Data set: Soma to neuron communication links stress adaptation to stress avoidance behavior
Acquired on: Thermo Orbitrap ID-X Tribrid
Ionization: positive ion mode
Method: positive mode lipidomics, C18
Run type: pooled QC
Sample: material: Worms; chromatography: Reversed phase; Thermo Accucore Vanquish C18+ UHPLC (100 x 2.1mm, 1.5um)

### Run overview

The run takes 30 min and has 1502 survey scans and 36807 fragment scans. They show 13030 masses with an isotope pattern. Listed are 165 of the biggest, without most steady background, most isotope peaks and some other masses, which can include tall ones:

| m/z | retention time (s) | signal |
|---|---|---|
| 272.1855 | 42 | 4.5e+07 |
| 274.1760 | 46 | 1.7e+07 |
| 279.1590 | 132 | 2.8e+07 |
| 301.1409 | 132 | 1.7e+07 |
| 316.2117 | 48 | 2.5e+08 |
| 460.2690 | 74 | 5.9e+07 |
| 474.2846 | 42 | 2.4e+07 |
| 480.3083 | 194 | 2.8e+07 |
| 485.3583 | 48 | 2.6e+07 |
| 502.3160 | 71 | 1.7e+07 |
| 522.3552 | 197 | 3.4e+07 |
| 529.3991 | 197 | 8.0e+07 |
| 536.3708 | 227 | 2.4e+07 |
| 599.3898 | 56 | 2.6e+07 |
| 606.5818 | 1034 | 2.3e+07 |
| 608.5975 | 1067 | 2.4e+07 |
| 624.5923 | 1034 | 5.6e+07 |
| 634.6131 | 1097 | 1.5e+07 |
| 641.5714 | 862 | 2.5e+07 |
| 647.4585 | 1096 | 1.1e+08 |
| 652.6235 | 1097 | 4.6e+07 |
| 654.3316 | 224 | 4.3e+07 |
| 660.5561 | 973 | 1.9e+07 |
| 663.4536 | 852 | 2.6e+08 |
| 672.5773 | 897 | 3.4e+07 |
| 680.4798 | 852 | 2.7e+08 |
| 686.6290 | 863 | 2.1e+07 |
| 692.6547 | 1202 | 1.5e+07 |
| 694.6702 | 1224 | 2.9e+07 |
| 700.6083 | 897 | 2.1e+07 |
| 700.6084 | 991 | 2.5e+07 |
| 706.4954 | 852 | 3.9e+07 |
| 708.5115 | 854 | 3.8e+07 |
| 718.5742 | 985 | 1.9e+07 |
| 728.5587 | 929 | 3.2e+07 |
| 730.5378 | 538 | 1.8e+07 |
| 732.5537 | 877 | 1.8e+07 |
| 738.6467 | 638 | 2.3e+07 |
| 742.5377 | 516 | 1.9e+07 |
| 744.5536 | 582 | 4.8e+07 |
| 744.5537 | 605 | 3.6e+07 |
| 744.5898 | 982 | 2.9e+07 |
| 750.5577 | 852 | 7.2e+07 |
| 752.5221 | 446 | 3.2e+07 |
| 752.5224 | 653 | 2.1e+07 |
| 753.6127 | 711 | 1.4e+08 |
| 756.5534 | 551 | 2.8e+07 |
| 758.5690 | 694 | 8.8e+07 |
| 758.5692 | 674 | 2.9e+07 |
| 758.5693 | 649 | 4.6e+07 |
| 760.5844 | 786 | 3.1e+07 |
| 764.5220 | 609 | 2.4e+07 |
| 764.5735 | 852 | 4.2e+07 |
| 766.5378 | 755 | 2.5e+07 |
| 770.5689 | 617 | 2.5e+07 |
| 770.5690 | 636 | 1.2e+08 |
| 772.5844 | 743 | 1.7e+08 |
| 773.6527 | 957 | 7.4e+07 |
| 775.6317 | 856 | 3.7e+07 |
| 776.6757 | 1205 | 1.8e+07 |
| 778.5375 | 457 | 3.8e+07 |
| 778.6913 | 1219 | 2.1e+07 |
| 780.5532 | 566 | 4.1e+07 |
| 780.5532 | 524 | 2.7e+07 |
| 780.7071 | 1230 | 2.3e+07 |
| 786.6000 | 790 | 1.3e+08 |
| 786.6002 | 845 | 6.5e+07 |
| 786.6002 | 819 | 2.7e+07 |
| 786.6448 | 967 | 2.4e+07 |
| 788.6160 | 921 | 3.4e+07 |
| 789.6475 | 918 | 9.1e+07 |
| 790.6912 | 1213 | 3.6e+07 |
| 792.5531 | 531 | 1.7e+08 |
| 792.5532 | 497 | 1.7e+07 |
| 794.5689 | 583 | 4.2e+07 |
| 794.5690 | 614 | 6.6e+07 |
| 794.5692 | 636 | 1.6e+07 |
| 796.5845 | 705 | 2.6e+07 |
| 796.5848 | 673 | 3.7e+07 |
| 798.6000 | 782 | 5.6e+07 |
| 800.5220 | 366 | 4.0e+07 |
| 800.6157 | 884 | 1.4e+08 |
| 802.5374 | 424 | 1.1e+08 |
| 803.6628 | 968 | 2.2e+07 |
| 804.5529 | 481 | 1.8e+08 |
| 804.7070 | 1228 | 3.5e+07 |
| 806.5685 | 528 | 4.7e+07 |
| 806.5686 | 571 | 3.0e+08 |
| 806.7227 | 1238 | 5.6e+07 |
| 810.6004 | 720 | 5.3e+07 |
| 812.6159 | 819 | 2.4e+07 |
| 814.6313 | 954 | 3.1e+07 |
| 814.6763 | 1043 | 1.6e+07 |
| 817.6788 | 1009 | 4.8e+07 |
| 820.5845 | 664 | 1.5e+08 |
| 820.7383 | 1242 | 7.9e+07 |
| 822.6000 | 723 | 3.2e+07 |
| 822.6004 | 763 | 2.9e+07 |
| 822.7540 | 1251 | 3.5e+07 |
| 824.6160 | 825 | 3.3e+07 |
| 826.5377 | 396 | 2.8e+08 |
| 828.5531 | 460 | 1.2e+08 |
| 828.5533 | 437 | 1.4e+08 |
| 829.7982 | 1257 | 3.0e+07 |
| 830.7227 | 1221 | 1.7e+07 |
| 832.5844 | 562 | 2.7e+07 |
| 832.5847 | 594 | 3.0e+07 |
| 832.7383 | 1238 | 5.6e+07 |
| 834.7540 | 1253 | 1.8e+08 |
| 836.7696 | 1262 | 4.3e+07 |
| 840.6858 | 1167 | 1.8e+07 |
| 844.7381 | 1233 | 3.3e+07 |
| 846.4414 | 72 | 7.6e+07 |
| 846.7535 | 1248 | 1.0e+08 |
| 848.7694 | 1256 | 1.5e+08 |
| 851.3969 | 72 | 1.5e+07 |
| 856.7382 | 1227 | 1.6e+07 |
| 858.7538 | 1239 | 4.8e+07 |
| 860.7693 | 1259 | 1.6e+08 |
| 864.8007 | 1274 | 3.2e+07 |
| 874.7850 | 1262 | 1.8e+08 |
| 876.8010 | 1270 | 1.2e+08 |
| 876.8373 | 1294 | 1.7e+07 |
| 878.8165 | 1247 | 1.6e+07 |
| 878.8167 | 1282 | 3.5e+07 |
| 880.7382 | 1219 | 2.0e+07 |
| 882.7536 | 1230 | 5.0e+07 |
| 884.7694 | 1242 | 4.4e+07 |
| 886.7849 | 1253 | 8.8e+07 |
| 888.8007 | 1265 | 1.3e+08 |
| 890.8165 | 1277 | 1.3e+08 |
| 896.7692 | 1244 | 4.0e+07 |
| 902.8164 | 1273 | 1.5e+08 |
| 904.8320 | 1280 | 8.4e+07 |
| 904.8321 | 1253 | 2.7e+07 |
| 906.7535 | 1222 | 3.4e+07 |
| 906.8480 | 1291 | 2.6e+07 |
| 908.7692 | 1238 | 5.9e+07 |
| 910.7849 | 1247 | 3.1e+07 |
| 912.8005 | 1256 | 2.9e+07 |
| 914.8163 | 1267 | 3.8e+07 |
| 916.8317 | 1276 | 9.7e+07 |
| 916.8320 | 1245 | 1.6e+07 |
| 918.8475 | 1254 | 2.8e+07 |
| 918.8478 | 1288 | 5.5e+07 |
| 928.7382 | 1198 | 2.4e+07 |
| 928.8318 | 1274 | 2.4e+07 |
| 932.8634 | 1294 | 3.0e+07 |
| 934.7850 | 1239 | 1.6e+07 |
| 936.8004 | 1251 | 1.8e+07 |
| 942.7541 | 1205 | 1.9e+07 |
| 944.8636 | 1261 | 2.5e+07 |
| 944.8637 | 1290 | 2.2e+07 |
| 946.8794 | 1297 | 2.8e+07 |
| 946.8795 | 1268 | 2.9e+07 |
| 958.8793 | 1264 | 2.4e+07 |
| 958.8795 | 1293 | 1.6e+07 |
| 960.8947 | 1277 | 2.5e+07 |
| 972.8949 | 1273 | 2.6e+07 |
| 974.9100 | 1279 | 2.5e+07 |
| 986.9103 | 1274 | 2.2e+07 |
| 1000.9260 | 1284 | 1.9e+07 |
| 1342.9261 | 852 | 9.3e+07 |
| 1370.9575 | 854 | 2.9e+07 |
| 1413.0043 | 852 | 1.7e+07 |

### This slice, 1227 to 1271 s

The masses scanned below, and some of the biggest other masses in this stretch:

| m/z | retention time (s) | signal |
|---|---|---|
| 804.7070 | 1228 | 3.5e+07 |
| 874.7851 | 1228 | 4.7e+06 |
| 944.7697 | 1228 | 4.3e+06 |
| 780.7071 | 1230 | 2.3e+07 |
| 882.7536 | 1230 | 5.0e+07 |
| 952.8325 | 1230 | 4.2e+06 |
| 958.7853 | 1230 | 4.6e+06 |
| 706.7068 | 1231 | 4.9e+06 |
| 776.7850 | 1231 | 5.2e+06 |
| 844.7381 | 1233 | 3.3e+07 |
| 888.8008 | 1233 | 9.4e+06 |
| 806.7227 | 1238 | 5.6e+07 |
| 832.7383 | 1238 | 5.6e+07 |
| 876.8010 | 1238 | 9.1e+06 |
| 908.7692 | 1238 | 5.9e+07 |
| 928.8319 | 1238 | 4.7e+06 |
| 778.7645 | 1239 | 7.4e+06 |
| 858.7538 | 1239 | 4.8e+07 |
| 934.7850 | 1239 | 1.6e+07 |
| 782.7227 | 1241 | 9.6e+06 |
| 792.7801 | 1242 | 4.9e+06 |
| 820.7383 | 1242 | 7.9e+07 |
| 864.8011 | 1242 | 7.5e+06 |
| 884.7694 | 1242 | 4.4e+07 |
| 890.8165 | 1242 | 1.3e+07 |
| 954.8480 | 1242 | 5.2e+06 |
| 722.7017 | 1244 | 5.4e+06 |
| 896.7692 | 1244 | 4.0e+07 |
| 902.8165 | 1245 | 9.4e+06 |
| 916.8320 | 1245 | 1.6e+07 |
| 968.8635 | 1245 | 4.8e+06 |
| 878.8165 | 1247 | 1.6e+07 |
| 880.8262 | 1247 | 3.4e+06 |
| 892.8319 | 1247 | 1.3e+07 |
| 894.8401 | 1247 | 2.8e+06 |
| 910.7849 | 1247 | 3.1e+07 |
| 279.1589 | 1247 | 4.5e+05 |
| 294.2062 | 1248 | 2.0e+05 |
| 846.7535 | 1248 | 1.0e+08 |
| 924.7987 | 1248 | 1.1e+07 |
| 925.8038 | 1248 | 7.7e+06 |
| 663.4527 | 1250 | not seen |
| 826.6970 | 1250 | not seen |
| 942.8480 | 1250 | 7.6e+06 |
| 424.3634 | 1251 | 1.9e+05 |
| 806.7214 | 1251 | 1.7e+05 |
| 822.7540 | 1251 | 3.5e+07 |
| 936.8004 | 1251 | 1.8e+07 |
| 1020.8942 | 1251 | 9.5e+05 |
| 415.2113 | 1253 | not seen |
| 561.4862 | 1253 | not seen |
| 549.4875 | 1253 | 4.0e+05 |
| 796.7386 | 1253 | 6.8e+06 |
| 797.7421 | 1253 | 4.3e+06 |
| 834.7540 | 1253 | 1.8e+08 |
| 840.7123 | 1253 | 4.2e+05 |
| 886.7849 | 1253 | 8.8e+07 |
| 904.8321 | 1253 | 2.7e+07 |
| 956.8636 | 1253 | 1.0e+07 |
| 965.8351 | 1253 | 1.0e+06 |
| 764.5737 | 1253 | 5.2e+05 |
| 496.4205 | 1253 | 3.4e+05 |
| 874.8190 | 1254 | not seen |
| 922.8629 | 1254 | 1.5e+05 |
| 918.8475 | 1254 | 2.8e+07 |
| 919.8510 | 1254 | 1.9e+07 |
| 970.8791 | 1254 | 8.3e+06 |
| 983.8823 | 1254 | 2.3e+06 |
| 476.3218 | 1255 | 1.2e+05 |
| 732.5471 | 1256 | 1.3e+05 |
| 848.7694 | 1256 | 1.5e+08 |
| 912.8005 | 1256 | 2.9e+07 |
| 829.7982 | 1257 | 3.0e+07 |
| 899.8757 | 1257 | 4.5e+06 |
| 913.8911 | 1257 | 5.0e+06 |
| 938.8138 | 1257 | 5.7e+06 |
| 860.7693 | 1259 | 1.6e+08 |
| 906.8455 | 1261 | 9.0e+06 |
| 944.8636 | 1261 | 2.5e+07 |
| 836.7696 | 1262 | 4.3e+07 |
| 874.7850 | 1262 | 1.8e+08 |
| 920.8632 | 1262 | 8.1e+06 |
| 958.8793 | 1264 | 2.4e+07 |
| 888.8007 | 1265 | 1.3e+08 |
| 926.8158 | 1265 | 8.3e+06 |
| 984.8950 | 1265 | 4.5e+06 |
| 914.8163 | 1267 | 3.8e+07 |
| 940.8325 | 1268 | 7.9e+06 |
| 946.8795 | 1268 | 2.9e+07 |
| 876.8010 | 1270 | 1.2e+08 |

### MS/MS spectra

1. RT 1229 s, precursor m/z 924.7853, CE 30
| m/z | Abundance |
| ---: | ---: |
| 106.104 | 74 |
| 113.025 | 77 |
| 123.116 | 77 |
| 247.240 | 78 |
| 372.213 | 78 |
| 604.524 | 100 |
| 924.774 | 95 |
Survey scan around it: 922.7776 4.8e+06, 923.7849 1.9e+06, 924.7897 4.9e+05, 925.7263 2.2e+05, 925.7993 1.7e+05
Ion formula probably C59H104NO6+. The selected precursor is its M+2 isotope peak.

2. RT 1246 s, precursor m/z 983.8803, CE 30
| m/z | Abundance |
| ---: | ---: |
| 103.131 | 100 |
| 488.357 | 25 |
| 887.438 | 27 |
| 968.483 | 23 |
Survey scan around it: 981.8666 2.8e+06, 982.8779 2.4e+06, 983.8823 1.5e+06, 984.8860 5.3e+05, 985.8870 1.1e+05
Ion formula probably C63H116NO6+. The selected precursor is its M+1 isotope peak.

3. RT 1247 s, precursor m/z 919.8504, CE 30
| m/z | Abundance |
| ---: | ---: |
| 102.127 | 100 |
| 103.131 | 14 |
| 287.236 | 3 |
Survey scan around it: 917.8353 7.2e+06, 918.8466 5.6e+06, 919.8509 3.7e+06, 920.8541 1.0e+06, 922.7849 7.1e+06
Ion formula C58H112NO6+; adduct and structure open. The selected precursor is its M+1 isotope peak. Confidence 0.91.

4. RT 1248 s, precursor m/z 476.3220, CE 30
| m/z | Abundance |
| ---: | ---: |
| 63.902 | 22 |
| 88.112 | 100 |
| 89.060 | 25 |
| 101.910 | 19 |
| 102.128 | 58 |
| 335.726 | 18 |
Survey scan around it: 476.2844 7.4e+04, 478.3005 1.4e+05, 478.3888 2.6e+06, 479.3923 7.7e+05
Fragments with one fitting formula: 102.128 C6H16N+, 89.060 C4H9O2+, 88.112 C5H14N+. Often a marker: 89.060 (polyethylene glycol unit); isomers are possible. Candidate ion formulas, none certain: C24H46NO8+, score 0.41. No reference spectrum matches.

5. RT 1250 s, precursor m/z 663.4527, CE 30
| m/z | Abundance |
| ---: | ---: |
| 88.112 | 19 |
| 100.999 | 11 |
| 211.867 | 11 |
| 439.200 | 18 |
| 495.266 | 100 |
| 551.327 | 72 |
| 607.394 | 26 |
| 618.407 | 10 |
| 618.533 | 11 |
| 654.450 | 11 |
[M+H]+ of C42H63O4P, probably Tris(2,4-di-tert-butylphenyl)phosphate, CC(C)(C)c1ccc(OP(=O)(Oc2ccc(C(C)(C)C)cc2C(C)(C)C)Oc2ccc(C(C)(C)C)cc2C(C)(C)C)c(C(C)(C)C)c1. Confidence 0.78. Class: Organic phosphoric acids and derivatives. This scan alone may not settle the call.
Ranked candidates for C42H63O4P [M+H]+: 0.78 Tris(2,4-di-tert-butylphenyl)phosphate, CC(C)(C)c1ccc(OP(=O)(Oc2ccc(C(C)(C)C)cc2C(C)(C)C)Oc2ccc(C(C)(C)C)cc2C(C)(C)C)c(C(C)(C)C)c1; 0.22 other
Peak formulas, by exact mass: 551.327 C34H48O4P+ loss of C8H16; 495.266 C30H40O4P+ loss of C12H24; 100.999 H6O4P+

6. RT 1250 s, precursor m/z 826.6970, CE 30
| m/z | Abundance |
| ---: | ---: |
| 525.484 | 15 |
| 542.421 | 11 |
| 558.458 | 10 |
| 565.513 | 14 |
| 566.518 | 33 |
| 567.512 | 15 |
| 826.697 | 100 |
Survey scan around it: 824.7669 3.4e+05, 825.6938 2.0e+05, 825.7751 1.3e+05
Ion formula probably C51H94NaO6+. The selected precursor is its M+1 isotope peak.

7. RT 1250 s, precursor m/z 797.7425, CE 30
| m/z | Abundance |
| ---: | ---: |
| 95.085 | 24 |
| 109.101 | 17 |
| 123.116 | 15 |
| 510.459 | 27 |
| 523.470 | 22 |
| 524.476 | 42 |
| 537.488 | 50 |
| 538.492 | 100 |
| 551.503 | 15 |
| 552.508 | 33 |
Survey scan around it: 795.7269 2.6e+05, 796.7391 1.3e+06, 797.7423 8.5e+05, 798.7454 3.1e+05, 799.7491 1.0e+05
Ion formula C49H98NO6+; adduct and structure open. The selected precursor is its M+1 isotope peak.

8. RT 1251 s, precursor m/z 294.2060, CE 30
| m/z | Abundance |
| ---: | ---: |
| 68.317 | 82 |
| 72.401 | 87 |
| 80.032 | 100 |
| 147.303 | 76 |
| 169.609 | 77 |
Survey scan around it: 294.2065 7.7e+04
Ion formula probably C17H28NO3+. This scan alone may not settle the call. Some main peaks are unassigned, so the spectrum may be mixed.

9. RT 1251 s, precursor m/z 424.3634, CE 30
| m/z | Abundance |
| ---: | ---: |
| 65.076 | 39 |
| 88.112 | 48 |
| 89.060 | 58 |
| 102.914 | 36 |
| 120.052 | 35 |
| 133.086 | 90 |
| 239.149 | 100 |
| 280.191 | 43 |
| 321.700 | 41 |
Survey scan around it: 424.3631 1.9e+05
Ion formula probably C22H50NO6+. Confidence 0.75.
Peak formulas, by exact mass: 239.149 C10H23O6+ loss of C12H27N

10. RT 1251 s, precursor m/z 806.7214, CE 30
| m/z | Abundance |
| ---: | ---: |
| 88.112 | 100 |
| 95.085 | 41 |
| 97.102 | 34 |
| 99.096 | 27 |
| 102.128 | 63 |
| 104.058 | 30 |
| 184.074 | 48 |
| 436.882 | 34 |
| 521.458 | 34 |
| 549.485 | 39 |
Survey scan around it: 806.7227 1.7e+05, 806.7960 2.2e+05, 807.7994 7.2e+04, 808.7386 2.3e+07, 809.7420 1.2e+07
Fragments with one fitting formula: 102.128 C6H16N+, 95.085 C7H11+, 88.112 C5H14N+. No formula scored well. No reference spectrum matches. The spectrum may be mixed.

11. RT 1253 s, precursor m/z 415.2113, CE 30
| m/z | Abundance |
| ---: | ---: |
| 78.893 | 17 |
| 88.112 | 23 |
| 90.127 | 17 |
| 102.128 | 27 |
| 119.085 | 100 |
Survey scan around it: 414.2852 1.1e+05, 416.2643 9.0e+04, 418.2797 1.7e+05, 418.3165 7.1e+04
Ion formula probably C24H31O6+. This scan alone may not settle the call. Confidence 0.88.
Ranked candidates: 0.21 Schizandrin, COc1cc2c(c(OC)c1OC)-c1c(cc(OC)c(OC)c1OC)CC(C)(O)C(C)C2 as [M+H-H2O]+; 0.04 Dimethyldibenzylidene sorbitol, Cc1ccc(C2OC3COC(c4ccc(C)c(C)c4)OC3C(C(O)CO)O2)cc1C as [M+H]+; 0.75 other
Peak formulas, by exact mass: 119.085 C9H11+

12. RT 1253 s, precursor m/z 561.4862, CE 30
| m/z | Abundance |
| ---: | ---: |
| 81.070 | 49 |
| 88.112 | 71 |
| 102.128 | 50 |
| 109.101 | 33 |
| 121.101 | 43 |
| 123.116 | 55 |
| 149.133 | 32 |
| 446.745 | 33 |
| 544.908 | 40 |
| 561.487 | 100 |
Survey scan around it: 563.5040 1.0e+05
Ion formula C36H65O4+; adduct and structure open. This scan alone may not settle the call.

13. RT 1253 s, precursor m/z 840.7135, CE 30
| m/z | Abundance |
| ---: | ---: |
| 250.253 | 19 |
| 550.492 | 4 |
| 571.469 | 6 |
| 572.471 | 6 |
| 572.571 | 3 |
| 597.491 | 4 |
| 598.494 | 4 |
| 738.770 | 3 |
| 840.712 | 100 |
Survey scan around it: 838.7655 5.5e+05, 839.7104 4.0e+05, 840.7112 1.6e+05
Ion formula probably C52H96NaO6+. The selected precursor is its M+1 isotope peak.

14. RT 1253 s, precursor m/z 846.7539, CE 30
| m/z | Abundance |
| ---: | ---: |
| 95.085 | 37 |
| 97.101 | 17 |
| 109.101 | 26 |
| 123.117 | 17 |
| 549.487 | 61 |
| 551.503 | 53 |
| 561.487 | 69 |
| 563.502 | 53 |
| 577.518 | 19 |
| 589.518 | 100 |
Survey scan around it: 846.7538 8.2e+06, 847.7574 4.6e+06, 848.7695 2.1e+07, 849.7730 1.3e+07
Level 3: TG 50:3 | C53H96O6 | [M+NH4]+. Only the total of carbons and double bonds is known.
Peak formulas, by exact mass: 589.518 C38H69O4+; 577.518 C37H69O4+; 563.502 C36H67O4+; 561.487 C36H65O4+; 551.503 C35H67O4+; 549.487 C35H65O4+; 123.117 C9H15+; 109.101 C8H13+; 97.101 C7H13+; 95.085 C7H11+

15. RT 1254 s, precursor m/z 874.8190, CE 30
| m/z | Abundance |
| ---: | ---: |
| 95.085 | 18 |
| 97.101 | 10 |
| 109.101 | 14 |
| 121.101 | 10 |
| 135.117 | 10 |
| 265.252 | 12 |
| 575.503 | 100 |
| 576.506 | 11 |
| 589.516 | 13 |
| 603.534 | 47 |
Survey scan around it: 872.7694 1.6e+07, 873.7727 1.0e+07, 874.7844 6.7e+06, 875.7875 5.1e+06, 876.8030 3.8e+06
Ion formula probably C56H108NO5+.
Peak formulas, by exact mass: 603.534 C39H71O4+; 575.503 C37H67O4+; 265.252 C18H33O+; 135.117 C10H15+; 121.101 C9H13+; 109.101 C8H13+; 97.101 C7H13+; 95.085 C7H11+

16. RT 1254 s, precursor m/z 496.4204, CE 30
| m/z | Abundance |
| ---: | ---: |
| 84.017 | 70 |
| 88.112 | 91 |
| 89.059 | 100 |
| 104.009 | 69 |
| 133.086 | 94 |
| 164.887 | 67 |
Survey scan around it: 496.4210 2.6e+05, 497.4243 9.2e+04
Ion formula probably C26H58NO7+. This scan alone may not settle the call. Confidence 0.90.

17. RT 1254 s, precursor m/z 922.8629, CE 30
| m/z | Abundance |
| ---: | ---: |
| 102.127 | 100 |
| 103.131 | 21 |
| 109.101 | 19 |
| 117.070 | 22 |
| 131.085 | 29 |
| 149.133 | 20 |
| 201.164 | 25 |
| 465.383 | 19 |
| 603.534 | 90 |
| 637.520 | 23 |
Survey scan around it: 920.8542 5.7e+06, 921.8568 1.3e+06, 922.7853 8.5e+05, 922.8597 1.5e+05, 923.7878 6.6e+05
Ion formula probably C58H114NO6+. The selected precursor is its M+2 isotope peak. Confidence 0.58. The spectrum may be mixed.

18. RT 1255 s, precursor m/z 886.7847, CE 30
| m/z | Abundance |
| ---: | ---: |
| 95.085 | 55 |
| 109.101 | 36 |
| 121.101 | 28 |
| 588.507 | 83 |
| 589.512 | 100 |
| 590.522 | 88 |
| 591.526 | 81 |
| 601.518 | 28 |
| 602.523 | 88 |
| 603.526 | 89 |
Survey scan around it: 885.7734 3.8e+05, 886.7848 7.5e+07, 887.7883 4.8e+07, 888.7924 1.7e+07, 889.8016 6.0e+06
Ion formula C56H104NO6+; adduct and structure open.

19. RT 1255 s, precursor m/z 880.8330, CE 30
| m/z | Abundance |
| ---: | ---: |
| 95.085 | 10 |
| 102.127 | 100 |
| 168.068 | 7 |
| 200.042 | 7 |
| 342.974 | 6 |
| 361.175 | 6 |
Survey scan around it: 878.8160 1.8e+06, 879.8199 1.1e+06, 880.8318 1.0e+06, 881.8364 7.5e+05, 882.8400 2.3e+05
Ion formula probably C55H110NO6+. Confidence 0.69.
Peak formulas, by exact mass: 95.085 C7H11+

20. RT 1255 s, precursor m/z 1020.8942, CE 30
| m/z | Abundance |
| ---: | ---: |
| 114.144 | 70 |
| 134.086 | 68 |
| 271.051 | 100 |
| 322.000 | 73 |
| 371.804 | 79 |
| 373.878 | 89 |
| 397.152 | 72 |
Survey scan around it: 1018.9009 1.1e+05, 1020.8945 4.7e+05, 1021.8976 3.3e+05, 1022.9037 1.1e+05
Ion formula probably C66H118NO6+. This scan alone may not settle the call. Some main peaks are unassigned, so the spectrum may be mixed.

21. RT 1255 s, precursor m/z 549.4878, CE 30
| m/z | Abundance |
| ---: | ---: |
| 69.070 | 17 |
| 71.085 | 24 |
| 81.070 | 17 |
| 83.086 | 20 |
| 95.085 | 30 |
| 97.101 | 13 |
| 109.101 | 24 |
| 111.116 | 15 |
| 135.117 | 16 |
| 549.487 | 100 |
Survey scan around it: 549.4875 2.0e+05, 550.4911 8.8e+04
Likely formula C35H66O5 ([M+H-H2O]+, ion C35H65O4+). Confidence 0.94. Class: Glycerolipids.
Peak formulas, by exact mass: 549.487 C35H65O4+ precursor; 135.117 C10H15+; 111.116 C8H15+; 109.101 C8H13+; 97.101 C7H13+; 95.085 C7H11+; 83.086 C6H11+; 81.070 C6H9+; 71.085 C5H11+; 69.070 C5H9+

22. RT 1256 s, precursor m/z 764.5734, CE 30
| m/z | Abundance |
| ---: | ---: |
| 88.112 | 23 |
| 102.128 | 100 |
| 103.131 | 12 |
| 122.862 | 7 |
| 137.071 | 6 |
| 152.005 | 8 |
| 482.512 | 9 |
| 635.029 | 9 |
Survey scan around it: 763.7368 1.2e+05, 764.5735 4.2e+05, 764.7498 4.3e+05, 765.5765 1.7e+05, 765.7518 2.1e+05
Fragments with one fitting formula: 102.128 C6H16N+, 88.112 C5H14N+. No formula scored well. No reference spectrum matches. The spectrum may be mixed.

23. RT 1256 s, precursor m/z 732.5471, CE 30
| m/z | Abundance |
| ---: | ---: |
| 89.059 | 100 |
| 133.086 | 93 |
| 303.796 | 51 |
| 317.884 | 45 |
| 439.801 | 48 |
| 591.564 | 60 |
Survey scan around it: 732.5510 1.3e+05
Ion formula probably C36H78NO13+.

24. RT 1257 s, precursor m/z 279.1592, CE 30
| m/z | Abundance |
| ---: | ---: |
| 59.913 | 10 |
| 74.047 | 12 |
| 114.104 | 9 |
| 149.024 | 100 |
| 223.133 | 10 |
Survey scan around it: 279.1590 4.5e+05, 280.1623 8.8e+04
Likely formula C16H22O4 ([M+H]+, ion C16H23O4+). Confidence 0.70. Class: Benzene and substituted derivatives.
Ranked candidates for C16H22O4 [M+H]+: 0.26 Dibutyl phthalate, CCCCOC(=O)c1ccccc1C(=O)OCCCC; 0.05 Diisobutyl phthalate, CC(C)COC(=O)c1ccccc1C(=O)OCC(C)C; 0.04 Octyl hydrogen phthalate, CCCCCCCCOC(=O)c1ccccc1C(=O)O; 0.65 other
Peak formulas, by exact mass: 223.133 C13H19O3+ loss of C3H4O; 149.024 C8H5O3+ loss of C8H18O

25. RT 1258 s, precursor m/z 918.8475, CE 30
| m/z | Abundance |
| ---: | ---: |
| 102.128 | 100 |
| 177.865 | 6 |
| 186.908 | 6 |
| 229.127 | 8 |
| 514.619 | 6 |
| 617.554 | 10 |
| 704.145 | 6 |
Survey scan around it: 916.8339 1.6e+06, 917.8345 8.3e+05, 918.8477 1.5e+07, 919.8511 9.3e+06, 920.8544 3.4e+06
Ion formula probably C58H112NO6+. Confidence 0.83. Class: Glycerolipids.

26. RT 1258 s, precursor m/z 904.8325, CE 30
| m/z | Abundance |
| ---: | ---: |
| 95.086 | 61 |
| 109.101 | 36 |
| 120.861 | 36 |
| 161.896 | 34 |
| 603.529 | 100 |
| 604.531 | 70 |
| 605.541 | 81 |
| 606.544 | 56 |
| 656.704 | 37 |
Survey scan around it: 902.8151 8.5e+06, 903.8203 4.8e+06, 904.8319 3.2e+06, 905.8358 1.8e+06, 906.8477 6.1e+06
Ion formula C57H110NO6+; adduct and structure open.

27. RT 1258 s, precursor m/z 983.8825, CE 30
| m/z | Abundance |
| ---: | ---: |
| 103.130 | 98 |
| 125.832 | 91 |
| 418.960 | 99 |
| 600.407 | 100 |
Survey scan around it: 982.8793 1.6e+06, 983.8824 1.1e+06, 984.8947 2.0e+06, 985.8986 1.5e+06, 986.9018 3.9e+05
Ion formula probably C63H116NO6+. The selected precursor is its M+1 isotope peak.

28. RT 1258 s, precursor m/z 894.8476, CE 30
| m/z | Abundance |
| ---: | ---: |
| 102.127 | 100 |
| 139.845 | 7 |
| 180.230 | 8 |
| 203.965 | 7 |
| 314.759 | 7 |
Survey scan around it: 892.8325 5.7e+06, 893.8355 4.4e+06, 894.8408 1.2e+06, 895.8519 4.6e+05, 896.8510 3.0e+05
Ion formula C56H112NO6+; adduct and structure open. Confidence 0.94.

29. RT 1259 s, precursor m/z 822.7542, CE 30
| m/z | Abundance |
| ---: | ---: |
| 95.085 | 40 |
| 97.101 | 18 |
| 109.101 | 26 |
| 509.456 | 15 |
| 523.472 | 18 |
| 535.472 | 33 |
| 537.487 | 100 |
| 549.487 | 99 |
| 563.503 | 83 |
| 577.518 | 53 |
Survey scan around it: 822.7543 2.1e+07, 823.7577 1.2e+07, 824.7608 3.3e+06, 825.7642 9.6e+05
Lipid: TG 48:1 (C51H96O6, [M+NH4]+). Sum composition; the individual chains are not resolved.
Peak formulas, by exact mass: 577.518 C37H69O4+; 563.503 C36H67O4+; 549.487 C35H65O4+; 537.487 C34H65O4+; 535.472 C34H63O4+; 523.472 C33H63O4+; 509.456 C32H61O4+; 109.101 C8H13+; 97.101 C7H13+; 95.085 C7H11+

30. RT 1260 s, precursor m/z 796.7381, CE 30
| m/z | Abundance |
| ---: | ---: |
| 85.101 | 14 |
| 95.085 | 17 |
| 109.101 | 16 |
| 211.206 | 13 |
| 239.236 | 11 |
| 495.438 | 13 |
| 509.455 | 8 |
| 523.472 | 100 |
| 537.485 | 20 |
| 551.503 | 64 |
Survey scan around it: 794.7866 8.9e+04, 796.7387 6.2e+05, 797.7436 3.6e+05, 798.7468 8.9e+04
[M+NH4]+ of TG 46:0, C49H94O6 (rule-based lipid annotation). Sum composition; the individual chains are not resolved.
Peak formulas, by exact mass: 551.503 C35H67O4+; 523.472 C33H63O4+; 509.455 C32H61O4+; 495.438 C31H59O4+; 239.236 C16H31O+; 211.206 C14H27O+; 109.101 C8H13+; 95.085 C7H11+; 85.101 C6H13+

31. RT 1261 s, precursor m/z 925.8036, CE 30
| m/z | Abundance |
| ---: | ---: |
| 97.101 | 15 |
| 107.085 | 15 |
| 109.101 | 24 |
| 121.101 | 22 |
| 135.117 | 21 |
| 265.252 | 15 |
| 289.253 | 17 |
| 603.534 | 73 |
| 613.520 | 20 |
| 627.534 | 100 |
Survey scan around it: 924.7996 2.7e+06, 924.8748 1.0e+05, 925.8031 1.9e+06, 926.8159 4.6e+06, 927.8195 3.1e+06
Ion formula probably C59H106NO6+.

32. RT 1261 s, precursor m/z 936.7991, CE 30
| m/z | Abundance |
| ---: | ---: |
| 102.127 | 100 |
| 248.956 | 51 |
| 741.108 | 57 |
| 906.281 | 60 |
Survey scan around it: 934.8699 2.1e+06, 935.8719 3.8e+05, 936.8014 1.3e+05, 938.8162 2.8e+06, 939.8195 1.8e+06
Ion formula C60H106NO6+; adduct and structure open. This scan alone may not settle the call. Some main peaks are unassigned, so the spectrum may be mixed.

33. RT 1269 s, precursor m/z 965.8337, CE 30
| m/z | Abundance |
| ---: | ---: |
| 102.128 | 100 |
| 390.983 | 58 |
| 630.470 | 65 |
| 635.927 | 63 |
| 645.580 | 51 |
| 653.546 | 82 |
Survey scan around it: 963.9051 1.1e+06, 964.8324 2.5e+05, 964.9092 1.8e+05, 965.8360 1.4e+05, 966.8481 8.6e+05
Ion formula probably C62H110NO6+. The selected precursor is its M+1 isotope peak. Confidence 0.84.

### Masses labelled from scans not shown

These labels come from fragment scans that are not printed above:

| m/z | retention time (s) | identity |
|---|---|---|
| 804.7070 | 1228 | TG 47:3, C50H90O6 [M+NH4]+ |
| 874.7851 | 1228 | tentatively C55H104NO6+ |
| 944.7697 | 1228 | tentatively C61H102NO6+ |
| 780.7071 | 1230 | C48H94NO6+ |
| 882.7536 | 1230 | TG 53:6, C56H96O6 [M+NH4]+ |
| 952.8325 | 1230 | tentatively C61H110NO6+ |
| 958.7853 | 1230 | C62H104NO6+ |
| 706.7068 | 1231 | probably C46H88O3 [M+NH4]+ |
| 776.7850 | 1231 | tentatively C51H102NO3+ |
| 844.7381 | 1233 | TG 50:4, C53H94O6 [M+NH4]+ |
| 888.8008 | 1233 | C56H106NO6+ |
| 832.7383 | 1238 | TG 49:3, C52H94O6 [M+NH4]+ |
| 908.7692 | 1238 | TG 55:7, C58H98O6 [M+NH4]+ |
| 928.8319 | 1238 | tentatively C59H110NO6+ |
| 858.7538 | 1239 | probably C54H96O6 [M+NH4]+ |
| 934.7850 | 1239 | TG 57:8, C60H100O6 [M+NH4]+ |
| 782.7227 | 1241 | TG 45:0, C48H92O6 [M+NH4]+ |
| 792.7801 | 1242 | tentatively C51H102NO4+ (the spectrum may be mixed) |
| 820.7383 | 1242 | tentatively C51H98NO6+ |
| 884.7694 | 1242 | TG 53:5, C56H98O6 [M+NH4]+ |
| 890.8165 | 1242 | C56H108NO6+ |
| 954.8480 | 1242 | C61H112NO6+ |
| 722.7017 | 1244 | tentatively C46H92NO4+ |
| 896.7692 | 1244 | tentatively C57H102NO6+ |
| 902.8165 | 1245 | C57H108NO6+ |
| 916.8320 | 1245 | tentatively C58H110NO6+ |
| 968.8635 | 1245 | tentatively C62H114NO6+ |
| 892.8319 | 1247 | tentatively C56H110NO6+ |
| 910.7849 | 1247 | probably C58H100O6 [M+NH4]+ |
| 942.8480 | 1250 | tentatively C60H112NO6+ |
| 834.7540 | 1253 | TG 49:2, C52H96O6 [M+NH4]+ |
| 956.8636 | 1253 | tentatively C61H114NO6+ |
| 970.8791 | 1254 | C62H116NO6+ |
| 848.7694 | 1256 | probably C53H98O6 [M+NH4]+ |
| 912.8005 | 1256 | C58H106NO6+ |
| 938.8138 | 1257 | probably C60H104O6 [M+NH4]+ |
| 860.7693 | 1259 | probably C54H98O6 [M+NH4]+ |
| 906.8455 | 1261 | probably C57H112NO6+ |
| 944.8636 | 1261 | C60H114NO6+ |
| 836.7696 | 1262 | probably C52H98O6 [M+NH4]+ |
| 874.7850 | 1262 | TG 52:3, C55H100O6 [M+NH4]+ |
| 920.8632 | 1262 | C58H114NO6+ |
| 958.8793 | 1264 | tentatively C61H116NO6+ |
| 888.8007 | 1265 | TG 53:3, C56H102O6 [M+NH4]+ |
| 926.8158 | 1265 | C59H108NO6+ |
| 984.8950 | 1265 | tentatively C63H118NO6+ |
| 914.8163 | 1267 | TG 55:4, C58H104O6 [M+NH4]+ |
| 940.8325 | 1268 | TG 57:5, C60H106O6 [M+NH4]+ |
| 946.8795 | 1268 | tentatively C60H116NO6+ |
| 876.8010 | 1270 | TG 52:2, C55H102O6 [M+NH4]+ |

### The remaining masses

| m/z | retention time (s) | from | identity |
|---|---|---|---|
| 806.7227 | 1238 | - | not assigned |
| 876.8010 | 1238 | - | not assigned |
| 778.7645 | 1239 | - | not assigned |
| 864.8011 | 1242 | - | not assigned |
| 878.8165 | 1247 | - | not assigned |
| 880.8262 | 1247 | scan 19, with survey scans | probably an isotope peak of 878.8165, and not the ion that its scan alone suggests |
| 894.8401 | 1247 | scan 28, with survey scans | probably an isotope peak of 892.8319, and not the ion that its scan alone suggests |
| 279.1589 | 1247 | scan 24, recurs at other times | probably C16H22O4 [M+H]+ (perhaps background, or a peak's tail) |
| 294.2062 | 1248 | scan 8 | tentatively C17H28NO3+ (the spectrum may be mixed) |
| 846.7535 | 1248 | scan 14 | TG 50:3, C53H96O6 [M+NH4]+ |
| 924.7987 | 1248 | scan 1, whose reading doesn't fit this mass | not assigned |
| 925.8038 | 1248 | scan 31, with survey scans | probably an isotope peak of 924.7987 |
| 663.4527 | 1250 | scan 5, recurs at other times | likely Tris(2,4-di-tert-butylphenyl)phosphate, C42H63O4P [M+H]+, usually a lab contaminant (not in the survey scan, so doubtful) (perhaps background, or a peak's tail) |
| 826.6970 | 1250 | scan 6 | perhaps an isotope peak of C51H94NaO6+ (not in the survey scan, so doubtful) |
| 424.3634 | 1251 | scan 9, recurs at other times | tentatively C22H50NO6+ (perhaps background, or a peak's tail) |
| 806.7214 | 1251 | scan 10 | not assigned |
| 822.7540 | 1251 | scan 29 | TG 48:1, C51H96O6 [M+NH4]+ |
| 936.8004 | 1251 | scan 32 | probably C60H106NO6+ (the spectrum may be mixed) |
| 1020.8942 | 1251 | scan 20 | tentatively C66H118NO6+ (the spectrum may be mixed) |
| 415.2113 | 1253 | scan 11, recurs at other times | tentatively C24H31O6+ (not in the survey scan, so doubtful) (perhaps background, or a peak's tail) |
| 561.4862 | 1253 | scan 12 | probably C36H65O4+ (not in the survey scan, so doubtful) |
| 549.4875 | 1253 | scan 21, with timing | C35H65O4+, probably an in-source fragment of the molecule that gives 822.7540 (TG 48:1) |
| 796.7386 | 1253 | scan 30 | TG 46:0, C49H94O6 [M+NH4]+ |
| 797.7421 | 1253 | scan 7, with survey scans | probably an isotope peak of 796.7386 |
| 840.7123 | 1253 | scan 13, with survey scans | probably an isotope peak of 839.7097 |
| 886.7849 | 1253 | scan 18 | probably C56H104NO6+ |
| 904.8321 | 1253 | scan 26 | probably C57H110NO6+ |
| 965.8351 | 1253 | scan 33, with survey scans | probably an isotope peak of 964.8314 |
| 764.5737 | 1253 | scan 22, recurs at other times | not assigned (perhaps background, or a peak's tail) |
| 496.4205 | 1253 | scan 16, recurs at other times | tentatively C26H58NO7+ (perhaps background, or a peak's tail) |
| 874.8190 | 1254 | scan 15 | tentatively C56H108NO5+ (not in the survey scan, so doubtful) |
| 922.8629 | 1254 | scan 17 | perhaps an isotope peak of C58H114NO6+ |
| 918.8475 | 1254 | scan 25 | tentatively C58H112NO6+ |
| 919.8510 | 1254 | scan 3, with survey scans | probably an isotope peak of 918.8475 |
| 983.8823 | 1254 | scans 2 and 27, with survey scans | probably an isotope peak of 982.8784 |
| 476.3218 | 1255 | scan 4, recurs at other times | not assigned (perhaps background, or a peak's tail) |
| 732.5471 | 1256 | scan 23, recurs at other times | tentatively C36H78NO13+ (perhaps background, or a peak's tail) |
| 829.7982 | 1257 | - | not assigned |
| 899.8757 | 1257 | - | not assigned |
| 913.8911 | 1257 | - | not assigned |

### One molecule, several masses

- At 1251 s, 2 masses probably come from one molecule, TG 48:1 (C51H96O6): 822.7540 [M+NH4]+ and 549.4875 fragment.